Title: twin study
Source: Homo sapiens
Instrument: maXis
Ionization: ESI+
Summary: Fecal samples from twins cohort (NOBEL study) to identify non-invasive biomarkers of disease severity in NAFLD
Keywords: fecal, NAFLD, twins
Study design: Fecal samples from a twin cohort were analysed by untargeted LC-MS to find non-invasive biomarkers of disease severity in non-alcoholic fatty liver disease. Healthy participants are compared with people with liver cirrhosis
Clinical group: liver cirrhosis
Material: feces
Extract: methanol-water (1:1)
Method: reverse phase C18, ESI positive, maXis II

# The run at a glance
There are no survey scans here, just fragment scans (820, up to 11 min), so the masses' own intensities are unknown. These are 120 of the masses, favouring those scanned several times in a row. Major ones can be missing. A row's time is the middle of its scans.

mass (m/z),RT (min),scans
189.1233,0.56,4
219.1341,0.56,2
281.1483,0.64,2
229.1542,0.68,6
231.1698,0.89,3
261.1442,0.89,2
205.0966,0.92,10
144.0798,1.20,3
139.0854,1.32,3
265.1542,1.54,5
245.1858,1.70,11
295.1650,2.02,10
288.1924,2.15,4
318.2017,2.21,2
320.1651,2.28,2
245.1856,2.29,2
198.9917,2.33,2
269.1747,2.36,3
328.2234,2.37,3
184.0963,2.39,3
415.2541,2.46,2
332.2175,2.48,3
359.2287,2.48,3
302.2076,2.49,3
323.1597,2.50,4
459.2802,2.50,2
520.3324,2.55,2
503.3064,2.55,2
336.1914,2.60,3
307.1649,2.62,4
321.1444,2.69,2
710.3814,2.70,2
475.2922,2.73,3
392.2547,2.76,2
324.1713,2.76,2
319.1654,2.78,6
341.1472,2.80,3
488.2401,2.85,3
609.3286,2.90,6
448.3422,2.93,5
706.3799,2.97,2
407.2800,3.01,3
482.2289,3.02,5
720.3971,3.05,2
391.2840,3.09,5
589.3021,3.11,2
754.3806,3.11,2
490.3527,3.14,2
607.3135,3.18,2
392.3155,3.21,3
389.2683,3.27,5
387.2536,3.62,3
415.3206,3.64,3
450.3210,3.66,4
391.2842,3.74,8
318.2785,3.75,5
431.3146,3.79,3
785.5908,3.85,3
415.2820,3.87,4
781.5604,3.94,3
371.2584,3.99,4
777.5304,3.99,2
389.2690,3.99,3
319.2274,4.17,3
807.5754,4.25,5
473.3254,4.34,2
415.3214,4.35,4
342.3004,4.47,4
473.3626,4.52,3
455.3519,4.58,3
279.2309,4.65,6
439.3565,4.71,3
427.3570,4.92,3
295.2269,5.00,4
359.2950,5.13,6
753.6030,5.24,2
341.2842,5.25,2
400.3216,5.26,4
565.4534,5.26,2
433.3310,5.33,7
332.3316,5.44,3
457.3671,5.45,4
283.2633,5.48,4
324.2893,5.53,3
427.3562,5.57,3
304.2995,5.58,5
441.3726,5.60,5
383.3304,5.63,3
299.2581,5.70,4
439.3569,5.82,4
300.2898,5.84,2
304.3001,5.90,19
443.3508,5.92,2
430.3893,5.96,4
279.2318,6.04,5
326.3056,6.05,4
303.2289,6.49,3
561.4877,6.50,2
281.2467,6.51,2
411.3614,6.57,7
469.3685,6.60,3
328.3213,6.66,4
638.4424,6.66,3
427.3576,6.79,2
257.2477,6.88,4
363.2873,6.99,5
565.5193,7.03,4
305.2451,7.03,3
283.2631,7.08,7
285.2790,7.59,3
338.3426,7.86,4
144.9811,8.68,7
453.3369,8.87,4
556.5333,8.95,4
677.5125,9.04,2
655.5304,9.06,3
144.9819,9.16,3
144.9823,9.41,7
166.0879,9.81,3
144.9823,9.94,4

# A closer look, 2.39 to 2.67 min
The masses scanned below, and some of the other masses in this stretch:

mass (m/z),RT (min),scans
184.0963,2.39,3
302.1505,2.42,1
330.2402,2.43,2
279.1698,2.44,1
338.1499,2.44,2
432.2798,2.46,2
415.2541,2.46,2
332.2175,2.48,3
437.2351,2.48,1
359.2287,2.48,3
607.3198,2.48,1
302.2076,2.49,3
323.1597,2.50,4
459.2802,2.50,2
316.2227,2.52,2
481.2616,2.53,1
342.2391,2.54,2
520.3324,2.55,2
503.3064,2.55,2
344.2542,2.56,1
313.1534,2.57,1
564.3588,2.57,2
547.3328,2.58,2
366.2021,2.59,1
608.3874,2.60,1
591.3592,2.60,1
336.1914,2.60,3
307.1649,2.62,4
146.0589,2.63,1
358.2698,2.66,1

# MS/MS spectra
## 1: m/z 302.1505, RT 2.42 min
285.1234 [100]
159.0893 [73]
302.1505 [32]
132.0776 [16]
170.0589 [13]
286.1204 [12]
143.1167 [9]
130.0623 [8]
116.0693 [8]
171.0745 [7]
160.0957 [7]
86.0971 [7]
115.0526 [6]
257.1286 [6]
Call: Likely trp-pro, NC(Cc1c[nH]c2ccccc12)C(=O)N1CCCC1C(=O)O or a close isomer (C16H19N3O3, [M+H]+). (p = 0.88).
Assigned peaks: 302.1505: C16H20N3O3+ precursor; 285.1234: C16H17N2O3+ loss of NH3; 171.0745: C7H11N2O3+ loss of C9H9N; 170.0589: C11H8NO+ loss of C5H12N2O2; 160.0957: C7H14NO3+ loss of C9H6N2; 143.1167: C7H15N2O+ loss of C9H5NO2; 116.0693: C5H10NO2+ loss of C11H10N2O; 115.0526: C9H7+ loss of C7H13N3O3

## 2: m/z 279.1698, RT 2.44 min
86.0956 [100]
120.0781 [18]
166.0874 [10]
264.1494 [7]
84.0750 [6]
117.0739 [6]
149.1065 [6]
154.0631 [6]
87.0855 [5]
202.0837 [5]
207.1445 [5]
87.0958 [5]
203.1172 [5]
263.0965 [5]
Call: Ion C15H23N2O3+, likely [M+H]+ of C15H22N2O3; structure open. (p = 0.98).
Ranked candidates for C15H22N2O3 [M+H]+: H-Leu-Phe-OH, CC(C)CC(N)C(=O)NC(Cc1ccccc1)C(=O)O, p=0.14; H-Ile-Phe, CCC(C)C(N)C(=O)NC(Cc1ccccc1)C(=O)O, p=0.07; not listed, p=0.79
Assigned peaks: 203.1172: C12H15N2O+ loss of C3H8O2; 202.0837: C12H12NO2+; 149.1065: C9H13N2+ loss of C6H10O3; 86.0956: C5H12N+ loss of C10H11NO3

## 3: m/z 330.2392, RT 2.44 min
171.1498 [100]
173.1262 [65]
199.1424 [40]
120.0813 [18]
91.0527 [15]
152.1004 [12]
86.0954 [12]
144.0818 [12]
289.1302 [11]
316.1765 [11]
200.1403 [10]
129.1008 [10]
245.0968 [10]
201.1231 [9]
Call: Tentative composition C16H32N3O4+. This scan alone may not settle the call.

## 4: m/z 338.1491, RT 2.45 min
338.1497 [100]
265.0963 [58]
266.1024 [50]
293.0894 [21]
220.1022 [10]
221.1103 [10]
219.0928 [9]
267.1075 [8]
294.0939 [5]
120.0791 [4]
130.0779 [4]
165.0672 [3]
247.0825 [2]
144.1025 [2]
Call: Tentative: Zolpidem carboxylic acid (C19H19N3O3, [M+H]+), Cc1ccc2nc(-c3ccc(C(=O)O)cc3)c(CC(=O)N(C)C)n2c1, or a close isomer.
Assigned peaks: 338.1497: C19H20N3O3+ precursor; 293.0894: C17H13N2O3+ loss of C2H7N; 266.1024: C16H14N2O2+•; 265.0963: C16H13N2O2+ loss of C3H7NO

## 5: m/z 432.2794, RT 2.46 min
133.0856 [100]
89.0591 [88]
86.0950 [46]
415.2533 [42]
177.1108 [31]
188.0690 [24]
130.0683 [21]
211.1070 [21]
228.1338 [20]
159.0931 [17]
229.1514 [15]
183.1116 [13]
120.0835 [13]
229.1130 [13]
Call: Tentative composition C18H42NO10+. (p = 0.53).
Assigned peaks: 415.2533: C18H39O10+ loss of NH3; 188.0690: C11H10NO2+; 177.1108: C8H17O4+; 133.0856: C6H13O3+; 89.0591: C4H9O2+; 86.0950: C5H12N+

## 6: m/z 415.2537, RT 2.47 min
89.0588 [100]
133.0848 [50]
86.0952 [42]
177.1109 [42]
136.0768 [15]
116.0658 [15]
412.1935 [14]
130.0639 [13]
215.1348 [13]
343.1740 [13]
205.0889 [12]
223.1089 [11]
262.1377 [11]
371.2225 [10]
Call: Fragments with one fitting formula: 130.0639 C9H8N+, 89.0588 C4H9O2+, 86.0952 C5H12N+. Possible markers: 89.0588 (polyethylene glycol unit), 86.0952 (leucine or isoleucine immonium).

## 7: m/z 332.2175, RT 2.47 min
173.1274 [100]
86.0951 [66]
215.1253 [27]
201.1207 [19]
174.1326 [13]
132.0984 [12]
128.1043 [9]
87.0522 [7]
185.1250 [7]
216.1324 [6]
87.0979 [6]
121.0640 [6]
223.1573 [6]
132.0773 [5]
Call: Ion C15H30N3O5+, likely [M+H]+ of C15H29N3O5; structure open. (p = 0.74).
Assigned peaks: 216.1324: C9H18N3O3+ loss of C6H12O2; 173.1274: C8H17N2O2+ loss of C7H13NO3; 121.0640: C8H9O+; 86.0951: C5H12N+

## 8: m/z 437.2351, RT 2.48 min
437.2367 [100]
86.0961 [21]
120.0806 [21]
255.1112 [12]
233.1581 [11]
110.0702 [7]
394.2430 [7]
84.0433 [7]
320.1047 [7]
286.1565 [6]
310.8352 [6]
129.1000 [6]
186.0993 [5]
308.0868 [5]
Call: Fragments with one fitting formula: 120.0806 C8H10N+, 110.0702 C5H8N3+, 86.0961 C5H12N+, 84.0433 C4H6NO+. Possible markers: 120.0806 (phenylalanine immonium), 110.0702 (histidine immonium), 86.0961 (leucine or isoleucine immonium).

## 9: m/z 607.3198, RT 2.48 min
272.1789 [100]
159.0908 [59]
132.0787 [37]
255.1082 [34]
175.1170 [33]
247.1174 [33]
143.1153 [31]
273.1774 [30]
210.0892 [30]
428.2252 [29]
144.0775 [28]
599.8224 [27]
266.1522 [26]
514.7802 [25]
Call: Fragments with one fitting formula: 159.0908 C10H11N2+. Possible markers: 159.0908 (tryptophan immonium).

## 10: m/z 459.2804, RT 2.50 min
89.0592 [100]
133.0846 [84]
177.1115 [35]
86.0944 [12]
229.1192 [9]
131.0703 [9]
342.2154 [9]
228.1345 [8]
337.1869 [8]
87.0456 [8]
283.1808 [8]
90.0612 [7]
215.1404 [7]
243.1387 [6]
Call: Fragments with one fitting formula: 131.0703 C6H11O3+, 89.0592 C4H9O2+. Possible markers: 89.0592 (polyethylene glycol unit).

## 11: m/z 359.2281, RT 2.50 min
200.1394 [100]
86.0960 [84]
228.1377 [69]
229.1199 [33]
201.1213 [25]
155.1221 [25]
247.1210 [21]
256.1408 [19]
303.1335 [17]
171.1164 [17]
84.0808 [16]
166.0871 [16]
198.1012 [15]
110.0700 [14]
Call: Ion C16H31N4O5+, likely [M+H]+ of C16H30N4O5; structure open. (p = 0.88). Likely class: Polypeptides. This scan alone may not settle the call.
Assigned peaks: 256.1408: C12H20N2O4+•; 228.1377: C15H18NO+; 201.1213: C9H17N2O3+ loss of C7H14N2O2; 171.1164: C13H15+; 110.0700: C5H8N3+; 86.0960: C5H12N+; 84.0808: C5H10N+

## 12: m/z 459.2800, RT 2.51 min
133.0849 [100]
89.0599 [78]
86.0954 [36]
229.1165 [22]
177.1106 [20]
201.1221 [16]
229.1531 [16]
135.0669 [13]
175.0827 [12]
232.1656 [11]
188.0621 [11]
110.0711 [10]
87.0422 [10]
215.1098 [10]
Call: Fragments with one fitting formula: 89.0599 C4H9O2+, 86.0954 C5H12N+. Possible markers: 89.0599 (polyethylene glycol unit), 86.0954 (leucine or isoleucine immonium).

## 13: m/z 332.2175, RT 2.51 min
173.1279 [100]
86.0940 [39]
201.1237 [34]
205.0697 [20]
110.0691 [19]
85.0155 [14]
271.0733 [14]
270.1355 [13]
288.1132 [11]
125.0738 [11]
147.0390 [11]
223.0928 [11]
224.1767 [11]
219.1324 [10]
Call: Tentative composition C15H30N3O5+. (p = 0.57).
Ranked candidates for C15H29N3O5 [M+H]+: Ser-Leu-Leu, CC(C)CC(NC(=O)C(CC(C)C)NC(=O)C(N)CO)C(=O)O, p=0.22; Ser-Ile-Ile, CCC(C)C(NC(=O)C(NC(=O)C(N)CO)C(C)CC)C(=O)O, p=0.08; Ser-Ile-Leu, CCC(C)C(NC(=O)C(N)CO)C(=O)NC(CC(C)C)C(=O)O, p=0.06; Thr-Val-Leu, CC(C)CC(NC(=O)C(NC(=O)C(N)C(C)O)C(C)C)C(=O)O, p=0.06; Ser-Leu-Ile, CCC(C)C(NC(=O)C(CC(C)C)NC(=O)C(N)CO)C(=O)O, p=0.04; not listed, p=0.54
Assigned peaks: 219.1324: C9H19N2O4+ loss of C6H11NO; 201.1237: C12H15N3+•; 173.1279: C8H17N2O2+ loss of C7H13NO3; 147.0390: C4H7N2O4+ loss of C11H23NO

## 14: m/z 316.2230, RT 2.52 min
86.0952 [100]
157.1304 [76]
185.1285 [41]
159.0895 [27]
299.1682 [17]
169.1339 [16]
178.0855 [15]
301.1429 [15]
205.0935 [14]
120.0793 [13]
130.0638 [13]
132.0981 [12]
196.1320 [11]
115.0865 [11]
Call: Tentative composition C15H30N3O4+. This scan alone may not settle the call.

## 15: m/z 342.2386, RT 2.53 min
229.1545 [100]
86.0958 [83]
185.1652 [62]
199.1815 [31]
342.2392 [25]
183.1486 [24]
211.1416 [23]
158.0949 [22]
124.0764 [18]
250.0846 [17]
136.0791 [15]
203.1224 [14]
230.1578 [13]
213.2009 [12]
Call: Ion C17H32N3O4+, likely [M+H]+ of C17H31N3O4; structure open. (p = 0.80).
Ranked candidates for C17H31N3O4 [M+H]+: diprotin A, CCC(C)C(N)C(=O)N1CCCC1C(=O)NC(C(=O)O)C(C)CC, p=0.15; Leu-Pro-Leu, CC(C)CC(N)C(=O)N1CCCC1C(=O)NC(CC(C)C)C(=O)O, p=0.12; Leu-Pro-Ile, CCC(C)C(NC(=O)C1CCCN1C(=O)C(N)CC(C)C)C(=O)O, p=0.06; Ile-Ile-Pro, CCC(C)C(N)C(=O)NC(C(=O)N1CCCC1C(=O)O)C(C)CC, p=0.04; Ile-Pro-Leu, CCC(C)C(N)C(=O)N1CCCC1C(=O)NC(CC(C)C)C(=O)O, p=0.04; not listed, p=0.59
Assigned peaks: 342.2392: C17H32N3O4+ precursor; 229.1545: C11H21N2O3+ loss of C6H11NO; 211.1416: C11H19N2O2+ loss of C6H13NO2; 183.1486: C10H19N2O+ loss of C7H13NO3; 158.0949: C11H12N+; 86.0958: C5H12N+

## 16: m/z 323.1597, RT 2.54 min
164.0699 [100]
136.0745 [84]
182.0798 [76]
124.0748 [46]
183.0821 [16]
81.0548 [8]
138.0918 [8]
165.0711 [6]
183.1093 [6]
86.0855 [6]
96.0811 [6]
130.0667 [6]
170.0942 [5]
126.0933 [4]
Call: Tentative composition C16H23N2O5+. (p = 0.51).
Assigned peaks: 182.0798: C9H12NO3+ loss of C7H11NO2; 164.0699: C9H10NO2+ loss of C7H13NO3; 136.0745: C8H10NO+ loss of C8H13NO4; 124.0748: C7H10NO+ loss of C9H13NO4; 96.0811: C6H10N+

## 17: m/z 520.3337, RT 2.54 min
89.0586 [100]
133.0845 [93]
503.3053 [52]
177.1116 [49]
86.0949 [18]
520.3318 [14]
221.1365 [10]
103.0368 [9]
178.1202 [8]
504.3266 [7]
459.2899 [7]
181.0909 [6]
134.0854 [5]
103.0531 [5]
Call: Likely undecaethylene glycol, OCCOCCOCCOCCOCCOCCOCCOCCOCCOCCOCCO (C22H46O12, [M+NH4]+). (p = 0.80). Likely class: Organooxygen compounds.
Ranked candidates for C22H46O12 [M+NH4]+: undecaethylene glycol, OCCOCCOCCOCCOCCOCCOCCOCCOCCOCCOCCO, p=0.80; not listed, p=0.20
Assigned peaks: 520.3318: C22H50NO12+ precursor; 503.3053: C22H47O12+ loss of NH3; 221.1365: C10H21O5+ (*CCOCCOCCOCCOCCO); 177.1116: C8H17O4+ (*CCOCCOCCOCCO); 133.0845: C6H13O3+ (*CCOCCOCCO); 103.0531: C8H7+; 89.0586: C4H9O2+ (*CCOCCO)

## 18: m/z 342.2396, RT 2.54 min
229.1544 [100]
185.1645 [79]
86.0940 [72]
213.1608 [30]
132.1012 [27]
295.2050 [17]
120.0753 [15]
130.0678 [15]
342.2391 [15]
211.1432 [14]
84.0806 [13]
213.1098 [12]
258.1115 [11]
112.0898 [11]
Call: Ion C17H32N3O4+, likely [M+H]+ of C17H31N3O4; structure open. (p = 0.81).
Assigned peaks: 342.2391: C17H32N3O4+ precursor; 229.1544: C11H21N2O3+ loss of C6H11NO; 213.1098: C11H17O4+ loss of C6H15N3; 211.1432: C11H19N2O2+ loss of C6H13NO2; 185.1645: C10H21N2O+ loss of C7H11NO3; 132.1012: C6H14NO2+; 120.0753: C3H10N3O2+; 84.0806: C5H10N+

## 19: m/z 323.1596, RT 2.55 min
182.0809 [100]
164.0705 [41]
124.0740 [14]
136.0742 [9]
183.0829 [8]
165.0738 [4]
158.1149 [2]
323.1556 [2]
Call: Tentative composition C16H23N2O5+. (p = 0.51).
Assigned peaks: 182.0809: C9H12NO3+ loss of C7H11NO2; 164.0705: C9H10NO2+ loss of C7H13NO3; 136.0742: C8H10NO+ loss of C8H13NO4; 124.0740: C7H10NO+ loss of C9H13NO4

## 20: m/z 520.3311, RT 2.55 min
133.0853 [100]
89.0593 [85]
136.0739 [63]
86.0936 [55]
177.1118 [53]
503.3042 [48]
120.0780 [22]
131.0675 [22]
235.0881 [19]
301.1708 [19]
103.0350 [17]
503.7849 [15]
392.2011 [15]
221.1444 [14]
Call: Ion formula C22H50NO12+; adduct and structure open.

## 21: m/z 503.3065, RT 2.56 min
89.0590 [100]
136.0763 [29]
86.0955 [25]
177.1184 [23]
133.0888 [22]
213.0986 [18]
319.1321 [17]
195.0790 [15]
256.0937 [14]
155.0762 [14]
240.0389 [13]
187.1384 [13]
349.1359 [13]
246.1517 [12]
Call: Appears at about the same time as scan 17, and together they fit one molecule, C22H46O12, as [M+NH4]+ there and [M+H]+ here. Without that clue: Fragments with one fitting formula: 89.0590 C4H9O2+, 86.0955 C5H12N+. Possible markers: 89.0590 (polyethylene glycol unit), 86.0955 (leucine or isoleucine immonium).

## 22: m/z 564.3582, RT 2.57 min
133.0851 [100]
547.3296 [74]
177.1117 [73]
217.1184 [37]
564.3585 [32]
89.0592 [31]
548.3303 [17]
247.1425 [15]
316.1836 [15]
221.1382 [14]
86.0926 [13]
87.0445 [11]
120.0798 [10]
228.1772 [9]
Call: Likely dodecaethylene glycol, OCCOCCOCCOCCOCCOCCOCCOCCOCCOCCOCCOCCO (C24H50O13, [M+NH4]+). (p = 0.83).
Ranked candidates for C24H50O13 [M+NH4]+: dodecaethylene glycol, OCCOCCOCCOCCOCCOCCOCCOCCOCCOCCOCCOCCO, p=0.83; OCCOCCOCCOCCOCCOCCCCOCCOCCOCCOCCOCCOO, p=0.04; COC(COCCOCCOCCOCCOCCOCCOCCOCCOCCOCCO)OC, p=0.04; not listed, p=0.09
Assigned peaks: 564.3585: C24H54NO13+ precursor; 547.3296: C24H51O13+ loss of NH3; 221.1382: C10H21O5+ (*CCOCCOCCOCCOCCO); 177.1117: C8H17O4+ (*CCOCCOCCOCCO); 133.0851: C6H13O3+ (*CCOCCOCCO); 89.0592: C4H9O2+ (*CCOCCO); 87.0445: C4H7O2+

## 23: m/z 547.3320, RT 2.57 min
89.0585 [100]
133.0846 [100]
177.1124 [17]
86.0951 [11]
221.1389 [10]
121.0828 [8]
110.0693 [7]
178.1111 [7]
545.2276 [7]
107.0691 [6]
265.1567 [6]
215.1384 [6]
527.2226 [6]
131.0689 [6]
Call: Appears at about the same time as scan 22, and together they fit one molecule, C24H50O13, as [M+NH4]+ there and [M+H]+ here. Without that clue: Fragments with one fitting formula: 107.0691 C4H11O3+, 89.0585 C4H9O2+, 86.0951 C5H12N+. Possible markers: 89.0585 (polyethylene glycol unit).

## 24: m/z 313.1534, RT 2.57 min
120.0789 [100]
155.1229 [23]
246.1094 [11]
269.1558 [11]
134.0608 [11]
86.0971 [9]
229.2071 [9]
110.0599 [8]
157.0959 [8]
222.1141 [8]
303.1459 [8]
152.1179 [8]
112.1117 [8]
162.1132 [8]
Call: Ion formula C18H21N2O3+; adduct and structure open. This scan alone may not settle the call.

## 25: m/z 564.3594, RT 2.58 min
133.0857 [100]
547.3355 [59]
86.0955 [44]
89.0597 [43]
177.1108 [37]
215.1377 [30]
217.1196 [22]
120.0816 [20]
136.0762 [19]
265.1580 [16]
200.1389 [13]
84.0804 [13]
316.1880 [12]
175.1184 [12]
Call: Tentative composition C24H54NO13+. (p = 0.80).
Assigned peaks: 265.1580: C19H21O+; 217.1196: C14H17O2+; 177.1108: C8H17O4+; 133.0857: C6H13O3+; 89.0597: C4H9O2+

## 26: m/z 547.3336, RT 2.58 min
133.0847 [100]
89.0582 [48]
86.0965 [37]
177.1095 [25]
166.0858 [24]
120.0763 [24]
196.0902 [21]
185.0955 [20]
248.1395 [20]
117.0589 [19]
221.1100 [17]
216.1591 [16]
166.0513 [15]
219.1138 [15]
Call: Appears at about the same time as scan 22, and the two masses fit one molecule, C24H50O13, as [M+NH4]+ there and [M+H]+ here. Going by this scan only: Fragments with one fitting formula: 89.0582 C4H9O2+, 86.0965 C5H12N+. Possible markers: 89.0582 (polyethylene glycol unit), 86.0965 (leucine or isoleucine immonium).

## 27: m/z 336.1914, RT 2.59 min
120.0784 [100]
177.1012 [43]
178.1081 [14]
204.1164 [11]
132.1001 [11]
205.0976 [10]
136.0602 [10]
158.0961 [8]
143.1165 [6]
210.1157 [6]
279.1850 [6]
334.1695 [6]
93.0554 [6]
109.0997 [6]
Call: Ion C17H26N3O4+, likely [M+H]+ of C17H25N3O4; structure open.

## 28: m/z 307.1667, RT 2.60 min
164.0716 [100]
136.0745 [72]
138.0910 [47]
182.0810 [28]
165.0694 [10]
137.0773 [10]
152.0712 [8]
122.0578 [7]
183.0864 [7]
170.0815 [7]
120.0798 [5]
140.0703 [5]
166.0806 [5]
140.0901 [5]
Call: Tentative composition C16H23N2O4+. This scan alone may not settle the call. (p = 0.77).
Assigned peaks: 182.0810: C9H12NO3+ loss of C7H11NO; 165.0694: C13H9+; 140.0703: C7H10NO2+ loss of C9H13NO2; 138.0910: C8H12NO+ loss of C8H11NO3; 136.0745: C8H10NO+ loss of C8H13NO3; 120.0798: C8H10N+ loss of C8H13NO4

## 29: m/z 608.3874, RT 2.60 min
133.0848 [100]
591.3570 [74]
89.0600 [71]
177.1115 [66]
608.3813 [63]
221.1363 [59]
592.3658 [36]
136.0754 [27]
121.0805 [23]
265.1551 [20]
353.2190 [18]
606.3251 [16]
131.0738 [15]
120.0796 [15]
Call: Tentative composition C26H58NO14+. (p = 0.74). Likely class: Organooxygen compounds.
Assigned peaks: 608.3813: C26H58NO14+ precursor; 591.3570: C26H55O14+ loss of NH3; 221.1363: C10H21O5+; 177.1115: C8H17O4+; 133.0848: C6H13O3+; 89.0600: C4H9O2+

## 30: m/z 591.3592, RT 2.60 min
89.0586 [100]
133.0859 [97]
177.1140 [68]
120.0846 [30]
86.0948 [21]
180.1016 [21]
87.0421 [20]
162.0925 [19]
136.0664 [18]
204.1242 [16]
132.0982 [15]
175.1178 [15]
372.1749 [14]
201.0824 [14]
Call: Fragments with one fitting formula: 133.0859 C6H13O3+, 89.0586 C4H9O2+. Possible markers: 133.0859 (polyethylene glycol unit), 89.0586 (polyethylene glycol unit).

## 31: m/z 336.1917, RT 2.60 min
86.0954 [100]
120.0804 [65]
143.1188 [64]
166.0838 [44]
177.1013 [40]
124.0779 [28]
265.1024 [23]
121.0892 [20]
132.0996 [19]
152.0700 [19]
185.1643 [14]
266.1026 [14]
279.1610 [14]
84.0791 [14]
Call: Tentative composition C17H26N3O4+.

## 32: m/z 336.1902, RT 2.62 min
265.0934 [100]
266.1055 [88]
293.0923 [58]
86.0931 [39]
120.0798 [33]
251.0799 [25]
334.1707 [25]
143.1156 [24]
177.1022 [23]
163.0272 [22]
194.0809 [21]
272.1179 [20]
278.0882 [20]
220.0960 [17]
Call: Ion formula C17H26N3O4+; adduct and structure open. This scan alone may not settle the call. Much of the strong signal is not assigned to this ion.

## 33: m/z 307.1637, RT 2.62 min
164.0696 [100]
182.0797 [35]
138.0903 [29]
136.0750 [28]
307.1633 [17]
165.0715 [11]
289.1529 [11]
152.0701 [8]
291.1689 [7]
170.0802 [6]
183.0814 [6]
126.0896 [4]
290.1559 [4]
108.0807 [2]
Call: Ion formula C16H23N2O4+; adduct and structure open. (p = 0.99).
Assigned peaks: 307.1633: C16H23N2O4+ precursor; 289.1529: C16H21N2O3+ loss of H2O; 182.0797: C9H12NO3+ loss of C7H11NO; 170.0802: C8H12NO3+ loss of C8H11NO; 164.0696: C9H10NO2+ loss of C7H13NO2; 152.0701: C8H10NO2+ loss of C8H13NO2; 138.0903: C8H12NO+ loss of C8H11NO3; 136.0750: C8H10NO+ loss of C8H13NO3; 126.0896: C7H12NO+ loss of C9H11NO3

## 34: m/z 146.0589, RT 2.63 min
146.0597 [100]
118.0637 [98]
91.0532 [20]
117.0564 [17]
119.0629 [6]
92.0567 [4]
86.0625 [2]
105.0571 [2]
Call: Ion formula C9H8NO+; adduct and structure open. (p = 1.00).
Assigned peaks: 146.0597: C9H8NO+ precursor; 118.0637: C8H8N+ loss of CO; 117.0564: C8H7N+•; 91.0532: C7H7+ loss of C2HNO

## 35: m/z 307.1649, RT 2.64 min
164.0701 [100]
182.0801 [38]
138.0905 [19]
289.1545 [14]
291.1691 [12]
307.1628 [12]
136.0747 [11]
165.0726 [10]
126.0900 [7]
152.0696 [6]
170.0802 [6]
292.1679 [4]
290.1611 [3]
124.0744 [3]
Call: Ion formula C16H23N2O4+; adduct and structure open. (p = 0.99).
Assigned peaks: 307.1628: C16H23N2O4+ precursor; 289.1545: C16H21N2O3+ loss of H2O; 182.0801: C9H12NO3+ loss of C7H11NO; 170.0802: C8H12NO3+ loss of C8H11NO; 164.0701: C9H10NO2+ loss of C7H13NO2; 152.0696: C8H10NO2+ loss of C8H13NO2; 138.0905: C8H12NO+ loss of C8H11NO3; 136.0747: C8H10NO+ loss of C8H13NO3; 126.0900: C7H12NO+ loss of C9H11NO3

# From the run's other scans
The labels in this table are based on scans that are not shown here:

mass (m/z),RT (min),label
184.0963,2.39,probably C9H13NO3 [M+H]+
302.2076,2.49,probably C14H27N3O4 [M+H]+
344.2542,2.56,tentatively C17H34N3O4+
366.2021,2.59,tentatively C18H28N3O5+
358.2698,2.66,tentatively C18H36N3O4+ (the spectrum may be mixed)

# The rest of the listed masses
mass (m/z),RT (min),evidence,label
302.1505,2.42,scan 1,"likely trp-pro or an isomer, C16H19N3O3 [M+H]+"
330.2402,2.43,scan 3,tentatively C16H32N3O4+
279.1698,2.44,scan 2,probably C15H22N2O3 [M+H]+
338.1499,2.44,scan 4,"tentatively Zolpidem carboxylic acid or an isomer, C19H19N3O3 [M+H]+"
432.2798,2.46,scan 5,tentatively C18H42NO10+
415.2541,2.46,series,"likely an ethoxylated polymer, in a series with steps of C2H4O"
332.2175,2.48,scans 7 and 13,probably C15H29N3O5 [M+H]+
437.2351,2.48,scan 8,unknown
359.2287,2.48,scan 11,probably C16H30N4O5 [M+H]+
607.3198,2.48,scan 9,unknown
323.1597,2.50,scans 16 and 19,tentatively C16H23N2O5+
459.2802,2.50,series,"likely an ethoxylated polymer, in a series with steps of C2H4O"
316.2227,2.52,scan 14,tentatively C15H30N3O4+
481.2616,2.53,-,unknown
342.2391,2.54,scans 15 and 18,probably C17H31N3O4 [M+H]+
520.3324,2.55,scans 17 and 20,"likely undecaethylene glycol, C22H46O12 [M+NH4]+, usually a lab contaminant"
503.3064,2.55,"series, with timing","probably [M+H]+ of the molecule that gives 520.3324 (likely undecaethylene glycol), usually a lab contaminant"
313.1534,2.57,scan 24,probably C18H21N2O3+
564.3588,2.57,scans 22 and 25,"likely dodecaethylene glycol, C24H50O13 [M+NH4]+, usually a lab contaminant"
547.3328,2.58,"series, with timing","probably [M+H]+ of the molecule that gives 564.3588 (likely dodecaethylene glycol), usually a lab contaminant"
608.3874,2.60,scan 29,tentatively C26H58NO14+
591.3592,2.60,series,"likely an ethoxylated polymer, in a series with steps of C2H4O"
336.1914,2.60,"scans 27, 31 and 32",probably C17H25N3O4 [M+H]+
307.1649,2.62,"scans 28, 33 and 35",tentatively C16H23N2O4+
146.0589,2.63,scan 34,C9H8NO+

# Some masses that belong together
- At 2.55 min, 2 masses probably come from one molecule, likely undecaethylene glycol (C22H46O12), usually a lab contaminant: 520.3324 [M+NH4]+ and 503.3064 [M+H]+.
- At 2.57 min, 2 masses probably come from one molecule, likely dodecaethylene glycol (C24H50O13), usually a lab contaminant: 564.3588 [M+NH4]+ and 547.3328 [M+H]+.